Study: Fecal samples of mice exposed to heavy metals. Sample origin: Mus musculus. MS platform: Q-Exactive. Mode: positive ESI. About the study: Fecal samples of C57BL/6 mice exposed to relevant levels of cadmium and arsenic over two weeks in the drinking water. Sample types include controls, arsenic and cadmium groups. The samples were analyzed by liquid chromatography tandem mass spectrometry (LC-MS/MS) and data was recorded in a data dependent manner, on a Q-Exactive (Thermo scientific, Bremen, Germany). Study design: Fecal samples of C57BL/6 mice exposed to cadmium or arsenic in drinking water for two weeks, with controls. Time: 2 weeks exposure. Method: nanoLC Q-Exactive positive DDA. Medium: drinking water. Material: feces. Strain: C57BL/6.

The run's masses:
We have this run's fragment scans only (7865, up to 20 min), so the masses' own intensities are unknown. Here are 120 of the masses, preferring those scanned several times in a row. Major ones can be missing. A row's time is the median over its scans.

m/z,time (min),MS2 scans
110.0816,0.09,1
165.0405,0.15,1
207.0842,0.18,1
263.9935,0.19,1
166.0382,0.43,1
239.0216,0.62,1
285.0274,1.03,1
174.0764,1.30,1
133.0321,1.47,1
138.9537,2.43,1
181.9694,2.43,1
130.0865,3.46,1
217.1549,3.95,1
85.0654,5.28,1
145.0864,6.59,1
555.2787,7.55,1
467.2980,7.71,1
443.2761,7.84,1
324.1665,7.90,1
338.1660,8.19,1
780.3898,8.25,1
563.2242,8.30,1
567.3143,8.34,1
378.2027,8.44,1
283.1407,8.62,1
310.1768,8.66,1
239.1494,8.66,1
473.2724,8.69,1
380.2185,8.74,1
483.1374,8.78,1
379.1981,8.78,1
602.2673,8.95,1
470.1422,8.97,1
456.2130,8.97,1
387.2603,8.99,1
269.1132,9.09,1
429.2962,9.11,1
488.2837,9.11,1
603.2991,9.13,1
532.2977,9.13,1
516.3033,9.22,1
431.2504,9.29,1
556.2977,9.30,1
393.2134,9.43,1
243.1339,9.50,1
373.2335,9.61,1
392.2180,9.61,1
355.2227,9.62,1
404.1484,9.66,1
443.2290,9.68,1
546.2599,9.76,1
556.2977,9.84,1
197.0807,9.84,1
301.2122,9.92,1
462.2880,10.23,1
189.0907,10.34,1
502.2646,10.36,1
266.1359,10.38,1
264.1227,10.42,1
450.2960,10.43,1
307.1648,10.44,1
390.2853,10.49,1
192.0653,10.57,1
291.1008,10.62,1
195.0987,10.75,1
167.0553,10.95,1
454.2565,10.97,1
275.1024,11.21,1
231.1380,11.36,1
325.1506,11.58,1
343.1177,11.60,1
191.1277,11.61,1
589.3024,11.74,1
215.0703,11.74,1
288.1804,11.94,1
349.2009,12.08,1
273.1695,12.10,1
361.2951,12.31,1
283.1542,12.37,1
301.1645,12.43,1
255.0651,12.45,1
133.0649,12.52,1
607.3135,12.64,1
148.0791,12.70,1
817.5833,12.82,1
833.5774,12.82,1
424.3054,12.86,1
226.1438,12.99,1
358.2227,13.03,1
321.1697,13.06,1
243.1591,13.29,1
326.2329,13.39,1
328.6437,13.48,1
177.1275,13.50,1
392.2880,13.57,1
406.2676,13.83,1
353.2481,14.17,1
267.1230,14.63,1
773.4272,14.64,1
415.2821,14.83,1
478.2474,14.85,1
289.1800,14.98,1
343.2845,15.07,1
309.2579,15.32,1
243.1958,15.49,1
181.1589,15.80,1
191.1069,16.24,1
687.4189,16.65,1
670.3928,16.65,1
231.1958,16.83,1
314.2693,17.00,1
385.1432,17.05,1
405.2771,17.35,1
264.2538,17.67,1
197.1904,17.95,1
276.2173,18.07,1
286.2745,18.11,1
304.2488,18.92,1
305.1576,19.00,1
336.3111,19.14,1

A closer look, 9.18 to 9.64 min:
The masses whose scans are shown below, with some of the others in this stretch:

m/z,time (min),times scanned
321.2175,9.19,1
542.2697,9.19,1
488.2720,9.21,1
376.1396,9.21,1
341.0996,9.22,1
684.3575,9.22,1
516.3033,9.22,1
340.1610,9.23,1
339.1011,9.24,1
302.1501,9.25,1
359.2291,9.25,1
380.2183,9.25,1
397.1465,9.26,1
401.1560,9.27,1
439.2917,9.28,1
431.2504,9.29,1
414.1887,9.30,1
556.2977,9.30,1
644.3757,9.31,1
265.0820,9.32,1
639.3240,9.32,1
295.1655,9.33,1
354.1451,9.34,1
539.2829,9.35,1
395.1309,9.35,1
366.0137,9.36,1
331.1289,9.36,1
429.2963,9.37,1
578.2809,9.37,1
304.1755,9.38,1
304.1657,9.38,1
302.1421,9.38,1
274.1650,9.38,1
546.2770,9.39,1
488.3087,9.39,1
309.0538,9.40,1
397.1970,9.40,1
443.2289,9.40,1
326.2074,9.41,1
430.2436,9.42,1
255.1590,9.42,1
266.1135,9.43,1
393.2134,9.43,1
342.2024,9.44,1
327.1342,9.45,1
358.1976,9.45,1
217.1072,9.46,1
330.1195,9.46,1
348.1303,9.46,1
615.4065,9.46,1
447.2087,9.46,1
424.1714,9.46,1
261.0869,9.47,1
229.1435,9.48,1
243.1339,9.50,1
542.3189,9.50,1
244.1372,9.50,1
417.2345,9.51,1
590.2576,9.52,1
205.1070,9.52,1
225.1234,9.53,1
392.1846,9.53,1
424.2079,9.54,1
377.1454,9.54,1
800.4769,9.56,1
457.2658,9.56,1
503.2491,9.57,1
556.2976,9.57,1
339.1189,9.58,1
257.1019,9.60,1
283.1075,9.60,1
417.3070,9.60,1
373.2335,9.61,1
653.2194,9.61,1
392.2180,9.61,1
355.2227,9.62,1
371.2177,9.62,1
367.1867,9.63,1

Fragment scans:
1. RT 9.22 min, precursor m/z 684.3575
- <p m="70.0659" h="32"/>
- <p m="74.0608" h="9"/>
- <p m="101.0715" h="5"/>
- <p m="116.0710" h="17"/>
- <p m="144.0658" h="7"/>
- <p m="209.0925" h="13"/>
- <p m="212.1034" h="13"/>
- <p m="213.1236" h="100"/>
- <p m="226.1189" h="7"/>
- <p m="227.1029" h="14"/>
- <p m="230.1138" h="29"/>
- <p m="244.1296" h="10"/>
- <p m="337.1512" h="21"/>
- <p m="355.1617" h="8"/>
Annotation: Likely formula C30H49N7O11 ([M+H]+, ion C30H50N7O11+). (p = 0.89).
Possible structures for C30H49N7O11 [M+H]+ (probability):
  CC(=O)NC(C(=O)NC(C(=O)NC(CCC(N)=O)C(=O)NC(C(=O)N1CCCC1C(=O)N1CCCC1C(=O)O)C(C)C)C(C)O)C(C)O (in silico): 20%
  other: 80%
Annotated peaks:
  244.1296 = C10H18N3O4+
  230.1138 = C9H16N3O4+
  227.1029 = C10H15N2O4+
  226.1189 = C10H16N3O3+
  213.1236 = C10H17N2O3+
  212.1034 = C9H14N3O3+
  209.0925 = C10H13N2O3+
  144.0658 = C6H10NO3+
  116.0710 = C5H10NO2+
  101.0715 = C4H9N2O+
  74.0608 = C3H8NO+
  70.0659 = C4H8N+

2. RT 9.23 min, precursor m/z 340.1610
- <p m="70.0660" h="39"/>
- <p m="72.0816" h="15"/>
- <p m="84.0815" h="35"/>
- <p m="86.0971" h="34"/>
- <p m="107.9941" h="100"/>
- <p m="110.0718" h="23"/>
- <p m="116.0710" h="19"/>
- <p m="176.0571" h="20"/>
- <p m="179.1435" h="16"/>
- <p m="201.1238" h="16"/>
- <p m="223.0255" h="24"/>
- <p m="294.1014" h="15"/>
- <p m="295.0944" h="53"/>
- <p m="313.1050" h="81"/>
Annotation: Fragments with one fitting formula: 116.0710 C5H10NO2+, 86.0971 C5H12N+, 84.0815 C5H10N+, 72.0816 C4H10N+, 70.0660 C4H8N+. Commonly read as 86.0971 (leucine or isoleucine immonium), 84.0815 (lysine or pipecolate immonium), 70.0660 (proline immonium), though other structures fit.

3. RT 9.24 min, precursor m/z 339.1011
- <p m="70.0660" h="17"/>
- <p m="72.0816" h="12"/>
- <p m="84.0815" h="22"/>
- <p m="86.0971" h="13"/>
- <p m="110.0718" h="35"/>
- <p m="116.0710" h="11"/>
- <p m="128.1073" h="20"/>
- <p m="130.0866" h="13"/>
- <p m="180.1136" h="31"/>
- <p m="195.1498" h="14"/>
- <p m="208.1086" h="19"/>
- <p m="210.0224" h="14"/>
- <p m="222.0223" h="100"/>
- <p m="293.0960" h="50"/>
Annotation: Neutral losses: CH2O2 to 293.0960. Fragments with one fitting formula: 116.0710 C5H10NO2+, 86.0971 C5H12N+, 84.0815 C5H10N+, 72.0816 C4H10N+, 70.0660 C4H8N+. Commonly read as 84.0815 (lysine or pipecolate immonium), 70.0660 (proline immonium), though other structures fit.

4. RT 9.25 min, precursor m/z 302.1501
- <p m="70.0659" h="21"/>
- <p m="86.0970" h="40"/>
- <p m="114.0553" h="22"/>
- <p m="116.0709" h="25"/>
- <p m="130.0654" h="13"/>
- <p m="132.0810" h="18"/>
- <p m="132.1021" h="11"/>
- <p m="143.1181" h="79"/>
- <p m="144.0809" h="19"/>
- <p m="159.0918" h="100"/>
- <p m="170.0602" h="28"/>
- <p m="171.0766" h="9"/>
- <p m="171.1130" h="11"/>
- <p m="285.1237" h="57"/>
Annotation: [M+H]+ of C16H19N3O3; probably trp-pro, NC(Cc1c[nH]c2ccccc12)C(=O)N1CCCC1C(=O)O or a near isomer. (p = 0.80).
Annotated peaks:
  285.1237 = C16H17N2O3+ (loss of NH3)
  171.1130 = C8H15N2O2+
  171.0766 = C7H11N2O3+
  170.0602 = C11H8NO+
  159.0918 = C10H11N2+
  144.0809 = C10H10N+
  143.1181 = C7H15N2O+
  132.1021 = C6H14NO2+
  132.0810 = C9H10N+
  130.0654 = C9H8N+
  116.0709 = C5H10NO2+
  114.0553 = C5H8NO2+
  86.0970 = C5H12N+
  70.0659 = C4H8N+

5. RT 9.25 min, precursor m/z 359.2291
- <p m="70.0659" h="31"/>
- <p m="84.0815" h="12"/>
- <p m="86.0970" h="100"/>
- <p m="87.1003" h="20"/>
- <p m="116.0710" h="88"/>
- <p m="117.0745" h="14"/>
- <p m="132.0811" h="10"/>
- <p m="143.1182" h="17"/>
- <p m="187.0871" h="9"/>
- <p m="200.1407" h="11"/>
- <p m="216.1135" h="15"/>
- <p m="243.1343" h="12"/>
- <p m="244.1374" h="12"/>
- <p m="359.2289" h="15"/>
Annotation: Ion formula probably C16H31N4O5+. (p = 0.59).
Annotated peaks:
  359.2289 = C16H31N4O5+ precursor
  243.1343 = C11H19N2O4+
  200.1407 = C9H18N3O2+
  187.0871 = C11H11N2O+
  143.1182 = C7H15N2O+
  132.0811 = C9H10N+
  116.0710 = C5H10NO2+
  86.0970 = C5H12N+
  84.0815 = C5H10N+
  70.0659 = C4H8N+

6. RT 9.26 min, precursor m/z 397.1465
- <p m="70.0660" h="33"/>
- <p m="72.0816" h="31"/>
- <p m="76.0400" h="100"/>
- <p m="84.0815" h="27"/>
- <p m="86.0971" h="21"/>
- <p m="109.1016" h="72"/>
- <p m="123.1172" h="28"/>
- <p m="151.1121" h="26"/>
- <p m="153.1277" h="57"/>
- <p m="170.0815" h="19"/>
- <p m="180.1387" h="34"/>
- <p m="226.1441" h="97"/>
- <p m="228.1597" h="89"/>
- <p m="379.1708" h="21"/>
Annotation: Likely formula C15H20N6O7 ([M+H]+, ion C15H21N6O7+). This scan alone may not settle the call. (p = 0.76).
Possible structures for C15H20N6O7 [M+H]+ (probability):
  CC(O)C(NC(=O)Nc1ncnc2c1ncn2C1CC(O)C(CO)O1)C(=O)O (in silico): 16%
  other: 84%
Annotated peaks:
  226.1441 = C12H20NO3+
  180.1387 = C11H18NO+
  170.0815 = C8H12NO3+
  153.1277 = C10H17O+
  151.1121 = C10H15O+
  123.1172 = C9H15+
  109.1016 = C8H13+
  86.0971 = C5H12N+
  84.0815 = C5H10N+
  76.0400 = C2H6NO2+
  72.0816 = C4H10N+
  70.0660 = C4H8N+

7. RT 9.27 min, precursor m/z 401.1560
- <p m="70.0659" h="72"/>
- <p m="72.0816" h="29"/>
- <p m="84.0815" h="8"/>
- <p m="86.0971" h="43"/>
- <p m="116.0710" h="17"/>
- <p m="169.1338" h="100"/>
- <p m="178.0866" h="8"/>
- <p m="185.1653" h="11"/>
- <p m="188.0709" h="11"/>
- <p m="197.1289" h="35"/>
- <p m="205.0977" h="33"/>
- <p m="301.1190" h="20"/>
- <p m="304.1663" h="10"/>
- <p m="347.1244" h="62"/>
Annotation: Neutral losses: 3 H2O to 347.1244. Ranked ion formulas (unconfirmed): C17H25N2O9+, score 0.63. Under C17H25N2O9+: fragment formulas: 347.1244 C17H19N2O6+, 301.1190 C16H17N2O4+, 205.0977 C11H13N2O2+, 197.1289 C10H17N2O2+, 188.0709 C11H10NO2+, 185.1653 C10H21N2O+, 178.0866 C10H12NO2+, 169.1338 C9H17N2O+, 116.0710 C5H10NO2+, 86.0971 C5H12N+, 84.0815 C5H10N+, 72.0816 C4H10N+, 70.0659 C4H8N+.

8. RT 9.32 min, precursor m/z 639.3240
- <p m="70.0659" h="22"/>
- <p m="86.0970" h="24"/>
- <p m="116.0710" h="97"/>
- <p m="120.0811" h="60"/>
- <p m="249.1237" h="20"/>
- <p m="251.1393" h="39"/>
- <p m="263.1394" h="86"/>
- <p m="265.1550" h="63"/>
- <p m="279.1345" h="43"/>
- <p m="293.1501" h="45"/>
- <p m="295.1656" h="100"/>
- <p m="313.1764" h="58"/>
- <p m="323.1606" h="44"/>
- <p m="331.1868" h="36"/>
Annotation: Ion formula probably C30H47N4O11+. (p = 0.64).
Possible structures for C30H46N4O11 [M+H]+ (probability):
  CC(C)CC(NC(=O)C(NCC(=O)C(O)C(O)C(O)CO)C(C)O)C(=O)NC(Cc1ccccc1)C(=O)N1CCCC1C(=O)O (in silico): 14%
  other: 86%
Annotated peaks:
  331.1868 = C15H27N2O6+
  323.1606 = C16H23N2O5+
  313.1764 = C15H25N2O5+
  295.1656 = C15H23N2O4+
  293.1501 = C15H21N2O4+
  279.1345 = C14H19N2O4+
  265.1550 = C14H21N2O3+
  263.1394 = C14H19N2O3+
  251.1393 = C13H19N2O3+
  249.1237 = C13H17N2O3+
  120.0811 = C8H10N+
  116.0710 = C5H10NO2+
  86.0970 = C5H12N+
  70.0659 = C4H8N+

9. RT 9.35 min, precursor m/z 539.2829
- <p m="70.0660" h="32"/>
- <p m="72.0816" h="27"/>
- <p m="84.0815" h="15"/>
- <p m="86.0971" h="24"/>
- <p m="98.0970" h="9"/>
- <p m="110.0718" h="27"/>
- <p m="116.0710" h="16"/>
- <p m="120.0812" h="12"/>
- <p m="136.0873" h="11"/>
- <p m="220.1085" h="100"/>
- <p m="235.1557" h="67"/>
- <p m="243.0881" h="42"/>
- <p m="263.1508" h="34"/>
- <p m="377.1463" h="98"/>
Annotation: Fragments with one fitting formula: 136.0873 C7H10N3+, 120.0812 C8H10N+, 116.0710 C5H10NO2+, 98.0970 C6H12N+, 86.0971 C5H12N+, 84.0815 C5H10N+, 72.0816 C4H10N+, 70.0660 C4H8N+. Commonly read as 84.0815 (lysine or pipecolate immonium), 70.0660 (proline immonium), though other structures fit. Ranked ion formulas (unconfirmed): C24H39N6O8+, score 0.10.

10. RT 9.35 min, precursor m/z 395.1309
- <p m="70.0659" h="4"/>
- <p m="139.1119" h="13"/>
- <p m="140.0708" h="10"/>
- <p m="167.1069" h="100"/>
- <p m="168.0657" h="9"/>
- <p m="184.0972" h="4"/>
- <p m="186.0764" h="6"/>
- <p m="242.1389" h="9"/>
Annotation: Ion formula probably C15H19N6O7+. Another ion of the same compound would help confirm this. (p = 0.71).
Annotated peaks:
  186.0764 = C8H12NO4+
  184.0972 = C9H14NO3+
  168.0657 = C8H10NO3+
  167.1069 = C10H15O2+
  140.0708 = C7H10NO2+
  139.1119 = C9H15O+
  70.0659 = C4H8N+

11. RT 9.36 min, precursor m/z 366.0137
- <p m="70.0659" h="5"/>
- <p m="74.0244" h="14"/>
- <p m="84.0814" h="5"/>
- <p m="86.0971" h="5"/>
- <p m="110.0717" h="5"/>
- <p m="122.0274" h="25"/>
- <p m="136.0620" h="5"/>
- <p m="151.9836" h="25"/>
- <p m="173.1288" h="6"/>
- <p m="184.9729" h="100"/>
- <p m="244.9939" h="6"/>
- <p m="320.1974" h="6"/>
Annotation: Fragments with one fitting formula: 86.0971 C5H12N+, 74.0244 C2H4NO2+. Ranked ion formulas (unconfirmed): C15H13ClN3O2S2+, score 0.20.

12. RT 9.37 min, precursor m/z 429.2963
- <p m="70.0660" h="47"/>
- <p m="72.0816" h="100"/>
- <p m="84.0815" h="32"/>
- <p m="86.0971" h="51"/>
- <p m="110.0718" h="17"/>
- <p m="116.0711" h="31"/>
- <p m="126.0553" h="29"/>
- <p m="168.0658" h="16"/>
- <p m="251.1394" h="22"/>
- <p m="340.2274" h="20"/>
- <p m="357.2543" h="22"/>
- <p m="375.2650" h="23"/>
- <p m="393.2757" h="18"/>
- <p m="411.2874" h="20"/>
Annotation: Likely formula C22H40N2O6 ([M+H]+, ion C22H41N2O6+). (p = 0.88).
Annotated peaks:
  411.2874 = C22H39N2O5+ (loss of H2O)
  393.2757 = C22H37N2O4+ (loss of 2 H2O)
  375.2650 = C22H35N2O3+ (loss of 3 H2O)
  357.2543 = C22H33N2O2+
  340.2274 = C22H30NO2+
  168.0658 = C8H10NO3+
  126.0553 = C6H8NO2+
  116.0711 = C5H10NO2+
  86.0971 = C5H12N+
  84.0815 = C5H10N+
  72.0816 = C4H10N+
  70.0660 = C4H8N+

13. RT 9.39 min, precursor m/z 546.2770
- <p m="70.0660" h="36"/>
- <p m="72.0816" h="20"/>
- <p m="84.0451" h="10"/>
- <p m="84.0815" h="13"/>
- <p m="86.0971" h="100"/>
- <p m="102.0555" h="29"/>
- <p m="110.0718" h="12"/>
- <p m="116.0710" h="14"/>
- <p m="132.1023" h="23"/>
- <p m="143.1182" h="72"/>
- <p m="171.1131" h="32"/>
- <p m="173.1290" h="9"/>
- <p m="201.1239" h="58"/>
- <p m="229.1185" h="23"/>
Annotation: Likely formula C23H39N5O10 ([M+H]+, ion C23H40N5O10+). (p = 0.75).
Annotated peaks:
  229.1185 = C10H17N2O4+
  201.1239 = C9H17N2O3+
  173.1290 = C8H17N2O2+
  171.1131 = C8H15N2O2+
  143.1182 = C7H15N2O+
  132.1023 = C6H14NO2+
  116.0710 = C5H10NO2+
  110.0718 = C5H8N3+
  102.0555 = C4H8NO2+
  86.0971 = C5H12N+
  84.0815 = C5H10N+
  84.0451 = C4H6NO+
  72.0816 = C4H10N+
  70.0660 = C4H8N+

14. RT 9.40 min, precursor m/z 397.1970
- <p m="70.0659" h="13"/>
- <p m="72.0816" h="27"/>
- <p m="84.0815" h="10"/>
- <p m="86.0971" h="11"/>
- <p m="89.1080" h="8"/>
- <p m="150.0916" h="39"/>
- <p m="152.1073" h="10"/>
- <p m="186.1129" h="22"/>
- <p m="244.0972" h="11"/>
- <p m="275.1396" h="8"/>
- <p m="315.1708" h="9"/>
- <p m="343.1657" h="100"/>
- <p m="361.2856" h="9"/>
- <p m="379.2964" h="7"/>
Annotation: Likely formula C19H28N2O7 ([M+H]+, ion C19H29N2O7+). (p = 0.88).
Annotated peaks:
  343.1657 = C19H23N2O4+ (loss of 3 H2O)
  315.1708 = C18H23N2O3+
  275.1396 = C15H19N2O3+
  186.1129 = C9H16NO3+
  152.1073 = C9H14NO+
  150.0916 = C9H12NO+
  89.1080 = C4H13N2+
  86.0971 = C5H12N+
  84.0815 = C5H10N+
  72.0816 = C4H10N+
  70.0659 = C4H8N+

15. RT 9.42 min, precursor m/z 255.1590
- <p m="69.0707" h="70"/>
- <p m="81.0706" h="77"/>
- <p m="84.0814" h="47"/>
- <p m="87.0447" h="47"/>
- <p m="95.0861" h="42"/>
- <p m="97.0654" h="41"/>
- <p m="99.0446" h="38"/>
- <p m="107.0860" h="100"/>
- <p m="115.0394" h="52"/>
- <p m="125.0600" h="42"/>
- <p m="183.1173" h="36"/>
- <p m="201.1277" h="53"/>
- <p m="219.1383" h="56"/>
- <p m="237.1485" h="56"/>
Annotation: Neutral losses: H2O to 237.1485, 2 H2O to 219.1383, 3 H2O to 201.1277. Fragments with one fitting formula: 115.0394 C5H7O3+, 107.0860 C8H11+, 99.0446 C5H7O2+, 97.0654 C6H9O+, 95.0861 C7H11+, 87.0447 C4H7O2+, 84.0814 C5H10N+, 81.0706 C6H9+, 69.0707 C5H9+. Commonly read as 84.0814 (lysine or pipecolate immonium), though other structures fit.

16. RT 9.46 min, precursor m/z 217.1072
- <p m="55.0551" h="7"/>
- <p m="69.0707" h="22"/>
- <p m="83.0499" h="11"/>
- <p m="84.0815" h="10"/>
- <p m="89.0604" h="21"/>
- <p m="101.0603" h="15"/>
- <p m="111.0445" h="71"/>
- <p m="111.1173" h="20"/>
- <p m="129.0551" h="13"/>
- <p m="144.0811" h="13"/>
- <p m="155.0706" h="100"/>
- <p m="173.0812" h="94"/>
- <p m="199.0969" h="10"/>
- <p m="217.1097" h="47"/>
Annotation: Neutral losses: H2O to 199.0969. Fragments with one fitting formula: 144.0811 C10H10N+, 111.1173 C8H15+, 111.0445 C6H7O2+, 101.0603 C5H9O2+, 89.0604 C4H9O2+, 84.0815 C5H10N+, 83.0499 C5H7O+, 69.0707 C5H9+, 55.0551 C4H7+. Commonly read as 89.0604 (polyethylene glycol unit), though other structures fit.

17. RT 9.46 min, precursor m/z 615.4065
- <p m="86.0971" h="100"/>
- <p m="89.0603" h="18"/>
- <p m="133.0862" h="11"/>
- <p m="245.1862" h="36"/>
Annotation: Fragments with one fitting formula: 89.0603 C4H9O2+, 86.0971 C5H12N+. Commonly read as 89.0603 (polyethylene glycol unit), 86.0971 (leucine or isoleucine immonium), though other structures fit. Ranked ion formulas (unconfirmed): C28H59N2O12+, score 0.09.

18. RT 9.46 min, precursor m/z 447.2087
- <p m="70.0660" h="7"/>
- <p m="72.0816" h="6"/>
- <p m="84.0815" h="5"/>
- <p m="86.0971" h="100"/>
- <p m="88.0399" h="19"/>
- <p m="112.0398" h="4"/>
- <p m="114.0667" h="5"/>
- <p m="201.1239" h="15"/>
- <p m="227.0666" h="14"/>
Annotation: Fragments with one fitting formula: 88.0399 C3H6NO2+, 86.0971 C5H12N+, 72.0816 C4H10N+, 70.0660 C4H8N+. Commonly read as 86.0971 (leucine or isoleucine immonium), though other structures fit. Ranked ion formulas (unconfirmed): C18H31N4O9+, score 0.24.

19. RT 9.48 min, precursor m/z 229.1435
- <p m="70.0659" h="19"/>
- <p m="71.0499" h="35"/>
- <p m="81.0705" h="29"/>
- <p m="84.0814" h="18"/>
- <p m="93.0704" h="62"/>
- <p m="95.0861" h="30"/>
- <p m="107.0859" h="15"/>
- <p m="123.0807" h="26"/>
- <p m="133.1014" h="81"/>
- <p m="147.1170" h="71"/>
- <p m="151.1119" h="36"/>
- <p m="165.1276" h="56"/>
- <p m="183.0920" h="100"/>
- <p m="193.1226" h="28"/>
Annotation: Neutral losses: 2 H2O to 193.1226, CH2O2 + H2O to 165.1276. Fragments with one fitting formula: 107.0859 C8H11+, 95.0861 C7H11+, 93.0704 C7H9+, 84.0814 C5H10N+, 81.0705 C6H9+, 71.0499 C4H7O+, 70.0659 C4H8N+. Commonly read as 84.0814 (lysine or pipecolate immonium), 70.0659 (proline immonium), though other structures fit.

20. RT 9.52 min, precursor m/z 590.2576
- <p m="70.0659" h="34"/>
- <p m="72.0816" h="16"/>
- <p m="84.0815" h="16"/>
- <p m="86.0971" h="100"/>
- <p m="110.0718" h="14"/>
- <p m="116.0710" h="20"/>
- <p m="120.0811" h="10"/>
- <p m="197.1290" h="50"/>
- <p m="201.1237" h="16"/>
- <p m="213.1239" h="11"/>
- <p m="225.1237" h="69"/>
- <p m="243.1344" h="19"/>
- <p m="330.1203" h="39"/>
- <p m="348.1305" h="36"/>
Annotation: Fragments with one fitting formula: 120.0811 C8H10N+, 116.0710 C5H10NO2+, 86.0971 C5H12N+, 84.0815 C5H10N+, 72.0816 C4H10N+, 70.0659 C4H8N+. Commonly read as 84.0815 (lysine or pipecolate immonium), 70.0659 (proline immonium), though other structures fit.

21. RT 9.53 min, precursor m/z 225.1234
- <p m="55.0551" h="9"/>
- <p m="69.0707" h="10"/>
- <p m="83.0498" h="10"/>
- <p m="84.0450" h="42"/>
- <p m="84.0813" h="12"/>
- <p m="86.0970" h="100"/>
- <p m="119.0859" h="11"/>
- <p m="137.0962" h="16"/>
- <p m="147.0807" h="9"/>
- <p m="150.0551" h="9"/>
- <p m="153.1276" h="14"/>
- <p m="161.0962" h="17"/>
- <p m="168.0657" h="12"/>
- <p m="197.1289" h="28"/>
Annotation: Ion formula probably C11H17N2O3+. (p = 0.62).
Annotated peaks:
  197.1289 = C10H17N2O2+ (loss of CO)
  168.0657 = C8H10NO3+ (loss of C3H7N)
  153.1276 = C10H17O+ (loss of CN2O2)
  150.0551 = C8H8NO2+ (loss of C3H9NO)
  147.0807 = C10H11O+ (loss of CH6N2O2)
  137.0962 = C9H13O+ (loss of C2H4N2O2)
  119.0859 = C9H11+
  86.0970 = C5H12N+
  84.0813 = C5H10N+
  84.0450 = C4H6NO+
  83.0498 = C5H7O+
  69.0707 = C5H9+
  55.0551 = C4H7+

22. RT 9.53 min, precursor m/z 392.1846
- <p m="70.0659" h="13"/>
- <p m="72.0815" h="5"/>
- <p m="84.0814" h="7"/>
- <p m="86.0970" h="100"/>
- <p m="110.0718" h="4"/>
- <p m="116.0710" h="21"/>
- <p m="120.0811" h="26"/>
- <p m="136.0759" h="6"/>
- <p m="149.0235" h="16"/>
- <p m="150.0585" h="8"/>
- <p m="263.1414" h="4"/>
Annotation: Ion formula probably C16H30N3O6S+. (p = 0.78).
Annotated peaks:
  263.1414 = C14H19N2O3+
  150.0585 = C5H12NO2S+
  149.0235 = C8H5O3+
  136.0759 = C8H10NO+
  120.0811 = C8H10N+
  116.0710 = C5H10NO2+
  110.0718 = C5H8N3+
  86.0970 = C5H12N+
  84.0814 = C5H10N+
  72.0815 = C4H10N+
  70.0659 = C4H8N+

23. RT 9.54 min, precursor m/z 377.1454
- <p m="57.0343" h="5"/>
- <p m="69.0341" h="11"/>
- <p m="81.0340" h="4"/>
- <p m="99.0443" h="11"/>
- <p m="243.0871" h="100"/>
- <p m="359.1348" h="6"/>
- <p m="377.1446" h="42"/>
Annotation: Putatively Riboflavin (C17H20N4O6, [M+H]+): n1(CC(O)C(O)C(O)CO)c2nc(=O)[nH]c(=O)c-2nc2cc(C)c(C)cc21. Compound class: Pteridines and derivatives.
Annotated peaks:
  377.1446 = C17H21N4O6+ precursor
  359.1348 = C17H19N4O5+ (loss of H2O)
  243.0871 = C11H15O6+
  99.0443 = C5H7O2+
  81.0340 = C5H5O+
  69.0341 = C4H5O+
  57.0343 = C3H5O+

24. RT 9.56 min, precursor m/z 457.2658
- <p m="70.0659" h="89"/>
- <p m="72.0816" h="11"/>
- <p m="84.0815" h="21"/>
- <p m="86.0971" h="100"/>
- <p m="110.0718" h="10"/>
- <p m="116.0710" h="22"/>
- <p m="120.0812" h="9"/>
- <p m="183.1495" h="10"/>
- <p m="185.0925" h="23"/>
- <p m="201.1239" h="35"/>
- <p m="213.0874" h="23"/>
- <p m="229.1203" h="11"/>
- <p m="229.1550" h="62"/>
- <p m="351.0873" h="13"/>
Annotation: Likely formula C21H36N4O7 ([M+H]+, ion C21H37N4O7+). (p = 0.91). Likely class: Polypeptides.
Annotated peaks:
  229.1550 = C11H21N2O3+
  229.1203 = C10H17N2O4+
  213.0874 = C9H13N2O4+
  201.1239 = C9H17N2O3+
  185.0925 = C8H13N2O3+
  183.1495 = C10H19N2O+
  120.0812 = C8H10N+
  116.0710 = C5H10NO2+
  110.0718 = C5H8N3+
  86.0971 = C5H12N+
  84.0815 = C5H10N+
  72.0816 = C4H10N+
  70.0659 = C4H8N+

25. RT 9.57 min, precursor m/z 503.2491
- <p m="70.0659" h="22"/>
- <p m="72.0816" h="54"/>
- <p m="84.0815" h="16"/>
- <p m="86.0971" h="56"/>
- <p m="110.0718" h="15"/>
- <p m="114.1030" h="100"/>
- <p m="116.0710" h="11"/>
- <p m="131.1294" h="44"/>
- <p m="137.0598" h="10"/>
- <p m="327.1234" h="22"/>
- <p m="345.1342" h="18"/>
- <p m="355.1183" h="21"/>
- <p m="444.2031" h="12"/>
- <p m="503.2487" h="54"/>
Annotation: Fragments with one fitting formula: 131.1294 C5H15N4+, 116.0710 C5H10NO2+, 114.1030 C5H12N3+, 86.0971 C5H12N+, 84.0815 C5H10N+, 72.0816 C4H10N+, 70.0659 C4H8N+. Commonly read as 86.0971 (leucine or isoleucine immonium), 84.0815 (lysine or pipecolate immonium), 70.0659 (proline immonium), though other structures fit. Ranked ion formulas (unconfirmed): C25H35N4O7+, score 0.31.

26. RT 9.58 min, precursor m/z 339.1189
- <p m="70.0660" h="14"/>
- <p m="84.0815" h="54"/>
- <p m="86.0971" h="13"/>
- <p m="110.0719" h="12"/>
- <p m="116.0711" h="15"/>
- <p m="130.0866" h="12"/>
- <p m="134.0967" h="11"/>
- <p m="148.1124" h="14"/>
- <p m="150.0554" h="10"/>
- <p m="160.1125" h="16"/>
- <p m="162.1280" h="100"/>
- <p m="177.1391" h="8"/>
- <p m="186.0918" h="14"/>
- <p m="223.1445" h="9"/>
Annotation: Ranked ion formulas (unconfirmed): C15H19N2O7+, score 0.62. Top candidate: [M+H]+ of C15H18N2O7. Under C15H19N2O7+: fragment formulas: 223.1445 C12H19N2O2+, 186.0918 C12H12NO+, 177.1391 C11H17N2+, 162.1280 C11H16N+, 160.1125 C11H14N+, 150.0554 C8H8NO2+, 148.1124 C10H14N+, 134.0967 C9H12N+, 130.0866 C6H12NO2+, 116.0711 C5H10NO2+, 86.0971 C5H12N+, 84.0815 C5H10N+, 70.0660 C4H8N+.

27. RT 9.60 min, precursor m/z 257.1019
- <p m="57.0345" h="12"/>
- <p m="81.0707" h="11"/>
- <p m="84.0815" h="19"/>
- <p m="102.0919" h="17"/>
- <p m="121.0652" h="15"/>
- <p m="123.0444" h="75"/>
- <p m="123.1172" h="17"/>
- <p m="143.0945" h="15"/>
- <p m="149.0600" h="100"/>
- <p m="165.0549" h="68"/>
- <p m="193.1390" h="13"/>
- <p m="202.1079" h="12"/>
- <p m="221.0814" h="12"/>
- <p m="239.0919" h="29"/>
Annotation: Best formula C12H16O6 as [M+H]+; not identified further.
Annotated peaks:
  239.0919 = C12H15O5+ (loss of H2O)
  221.0814 = C12H13O4+ (loss of 2 H2O)
  165.0549 = C9H9O3+ (loss of C3H8O3)
  149.0600 = C9H9O2+
  123.1172 = C9H15+
  123.0444 = C7H7O2+
  121.0652 = C8H9O+
  81.0707 = C6H9+
  57.0345 = C3H5O+

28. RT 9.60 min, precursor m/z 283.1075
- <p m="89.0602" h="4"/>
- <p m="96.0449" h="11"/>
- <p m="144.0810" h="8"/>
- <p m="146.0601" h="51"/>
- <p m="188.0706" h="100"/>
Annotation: Ion formula C16H15N2O3+; adduct and structure open. (p = 0.94).
Possible structures for C16H15N2O3 [M]+ (probability):
  O=C(O)C(Cc1c[nH]c2ccccc12)[n+]1cccc(O)c1 (in silico): 23%
  other: 77%
Annotated peaks:
  188.0706 = C11H10NO2+ (loss of C5H5NO)
  146.0601 = C9H8NO+
  144.0810 = C10H10N+
  96.0449 = C5H6NO+

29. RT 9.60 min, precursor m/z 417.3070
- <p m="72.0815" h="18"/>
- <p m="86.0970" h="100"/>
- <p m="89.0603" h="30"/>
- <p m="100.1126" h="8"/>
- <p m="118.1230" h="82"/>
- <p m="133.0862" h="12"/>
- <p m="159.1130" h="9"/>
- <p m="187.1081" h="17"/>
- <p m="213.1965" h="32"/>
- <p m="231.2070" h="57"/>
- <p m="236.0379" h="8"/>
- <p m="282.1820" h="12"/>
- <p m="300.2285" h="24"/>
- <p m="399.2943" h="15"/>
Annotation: Likely formula C20H40N4O5 ([M+H]+, ion C20H41N4O5+). (p = 0.87). Likely class: Polypeptides.
Annotated peaks:
  300.2285 = C15H30N3O3+
  231.2070 = C12H27N2O2+
  213.1965 = C12H25N2O+
  187.1081 = C8H15N2O3+
  159.1130 = C7H15N2O2+
  118.1230 = C6H16NO+
  100.1126 = C6H14N+
  86.0970 = C5H12N+
  72.0815 = C4H10N+

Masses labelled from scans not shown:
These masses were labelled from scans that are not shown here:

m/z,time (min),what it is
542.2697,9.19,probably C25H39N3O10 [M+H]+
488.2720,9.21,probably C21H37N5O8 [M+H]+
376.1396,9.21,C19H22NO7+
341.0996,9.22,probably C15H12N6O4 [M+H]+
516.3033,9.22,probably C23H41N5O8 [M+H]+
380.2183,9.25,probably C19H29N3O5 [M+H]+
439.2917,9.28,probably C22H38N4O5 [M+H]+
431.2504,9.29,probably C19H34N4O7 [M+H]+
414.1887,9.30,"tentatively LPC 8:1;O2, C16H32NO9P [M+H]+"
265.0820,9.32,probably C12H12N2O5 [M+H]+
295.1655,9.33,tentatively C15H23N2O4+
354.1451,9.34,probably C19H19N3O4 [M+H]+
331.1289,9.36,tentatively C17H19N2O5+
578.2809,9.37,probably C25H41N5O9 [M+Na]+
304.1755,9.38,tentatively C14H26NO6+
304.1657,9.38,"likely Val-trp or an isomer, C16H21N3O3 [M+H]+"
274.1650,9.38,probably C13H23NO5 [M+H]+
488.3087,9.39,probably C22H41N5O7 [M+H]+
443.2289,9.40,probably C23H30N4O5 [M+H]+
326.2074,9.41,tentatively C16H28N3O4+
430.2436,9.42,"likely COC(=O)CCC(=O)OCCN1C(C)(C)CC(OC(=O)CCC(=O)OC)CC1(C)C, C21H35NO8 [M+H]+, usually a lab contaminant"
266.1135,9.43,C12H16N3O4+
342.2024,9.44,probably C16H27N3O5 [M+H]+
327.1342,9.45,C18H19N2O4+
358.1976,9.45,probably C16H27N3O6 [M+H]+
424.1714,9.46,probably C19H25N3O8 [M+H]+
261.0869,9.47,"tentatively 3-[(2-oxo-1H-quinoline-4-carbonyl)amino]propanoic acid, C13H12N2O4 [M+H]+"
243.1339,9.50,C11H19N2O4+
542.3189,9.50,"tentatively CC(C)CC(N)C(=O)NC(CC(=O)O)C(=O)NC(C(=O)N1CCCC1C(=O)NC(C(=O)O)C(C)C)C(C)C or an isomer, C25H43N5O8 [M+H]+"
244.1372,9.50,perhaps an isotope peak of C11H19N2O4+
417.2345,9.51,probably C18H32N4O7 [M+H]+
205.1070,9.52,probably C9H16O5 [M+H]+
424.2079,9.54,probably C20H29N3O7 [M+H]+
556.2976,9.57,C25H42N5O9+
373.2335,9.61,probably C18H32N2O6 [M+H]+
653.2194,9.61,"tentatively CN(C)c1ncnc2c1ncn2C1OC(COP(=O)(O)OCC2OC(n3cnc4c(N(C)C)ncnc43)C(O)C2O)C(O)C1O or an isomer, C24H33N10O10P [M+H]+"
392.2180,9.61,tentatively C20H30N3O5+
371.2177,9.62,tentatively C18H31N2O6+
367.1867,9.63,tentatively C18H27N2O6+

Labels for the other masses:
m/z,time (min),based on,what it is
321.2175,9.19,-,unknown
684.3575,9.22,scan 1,probably C30H49N7O11 [M+H]+
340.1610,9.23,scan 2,unknown
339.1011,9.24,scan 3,unknown
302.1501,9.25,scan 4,"likely trp-pro or an isomer, C16H19N3O3 [M+H]+"
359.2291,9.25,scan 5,tentatively C16H31N4O5+
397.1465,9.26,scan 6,probably C15H20N6O7 [M+H]+
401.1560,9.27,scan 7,unknown
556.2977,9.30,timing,probably [M+H]+ of the molecule that gives 578.2809 (C25H41N5O9)
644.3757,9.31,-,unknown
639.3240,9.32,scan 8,tentatively C30H47N4O11+
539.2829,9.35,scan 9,unknown
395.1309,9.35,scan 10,tentatively C15H19N6O7+
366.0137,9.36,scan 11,unknown
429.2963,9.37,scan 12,probably C22H40N2O6 [M+H]+
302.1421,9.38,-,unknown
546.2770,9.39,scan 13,probably C23H39N5O10 [M+H]+
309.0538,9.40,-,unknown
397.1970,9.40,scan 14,probably C19H28N2O7 [M+H]+
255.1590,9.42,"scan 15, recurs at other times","unknown (perhaps background, or a peak's tail)"
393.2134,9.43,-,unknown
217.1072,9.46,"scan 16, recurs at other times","unknown (perhaps background, or a peak's tail)"
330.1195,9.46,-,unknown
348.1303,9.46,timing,probably [M+2Na-H]+ of the molecule that gives 304.1657 (likely Val-trp or an isomer)
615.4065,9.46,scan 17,unknown
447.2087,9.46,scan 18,unknown
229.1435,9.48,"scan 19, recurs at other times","unknown (perhaps background, or a peak's tail)"
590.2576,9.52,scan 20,unknown
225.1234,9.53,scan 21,tentatively C11H17N2O3+
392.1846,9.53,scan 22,tentatively C16H30N3O6S+
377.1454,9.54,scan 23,"putatively Riboflavin, C17H20N4O6 [M+H]+"
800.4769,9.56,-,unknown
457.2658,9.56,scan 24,probably C21H36N4O7 [M+H]+
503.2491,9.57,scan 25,unknown
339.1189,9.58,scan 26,unknown
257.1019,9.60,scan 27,probably C12H16O6 [M+H]+
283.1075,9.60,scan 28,C16H15N2O3+
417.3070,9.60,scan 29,probably C20H40N4O5 [M+H]+
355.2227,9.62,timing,probably [M+H-H2O]+ of the molecule that gives 373.2335 (C18H32N2O6)

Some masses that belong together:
- At 9.37 min, 2 masses probably come from one molecule, C25H41N5O9: 578.2809 [M+Na]+ and 556.2977 [M+H]+.
- At 9.38 min, 2 masses probably come from one molecule, likely Val-trp or an isomer (C16H21N3O3): 304.1657 [M+H]+ and 348.1303 [M+2Na-H]+.
- At 9.61 min, 2 masses probably come from one molecule, C18H32N2O6: 373.2335 [M+H]+ and 355.2227 [M+H-H2O]+.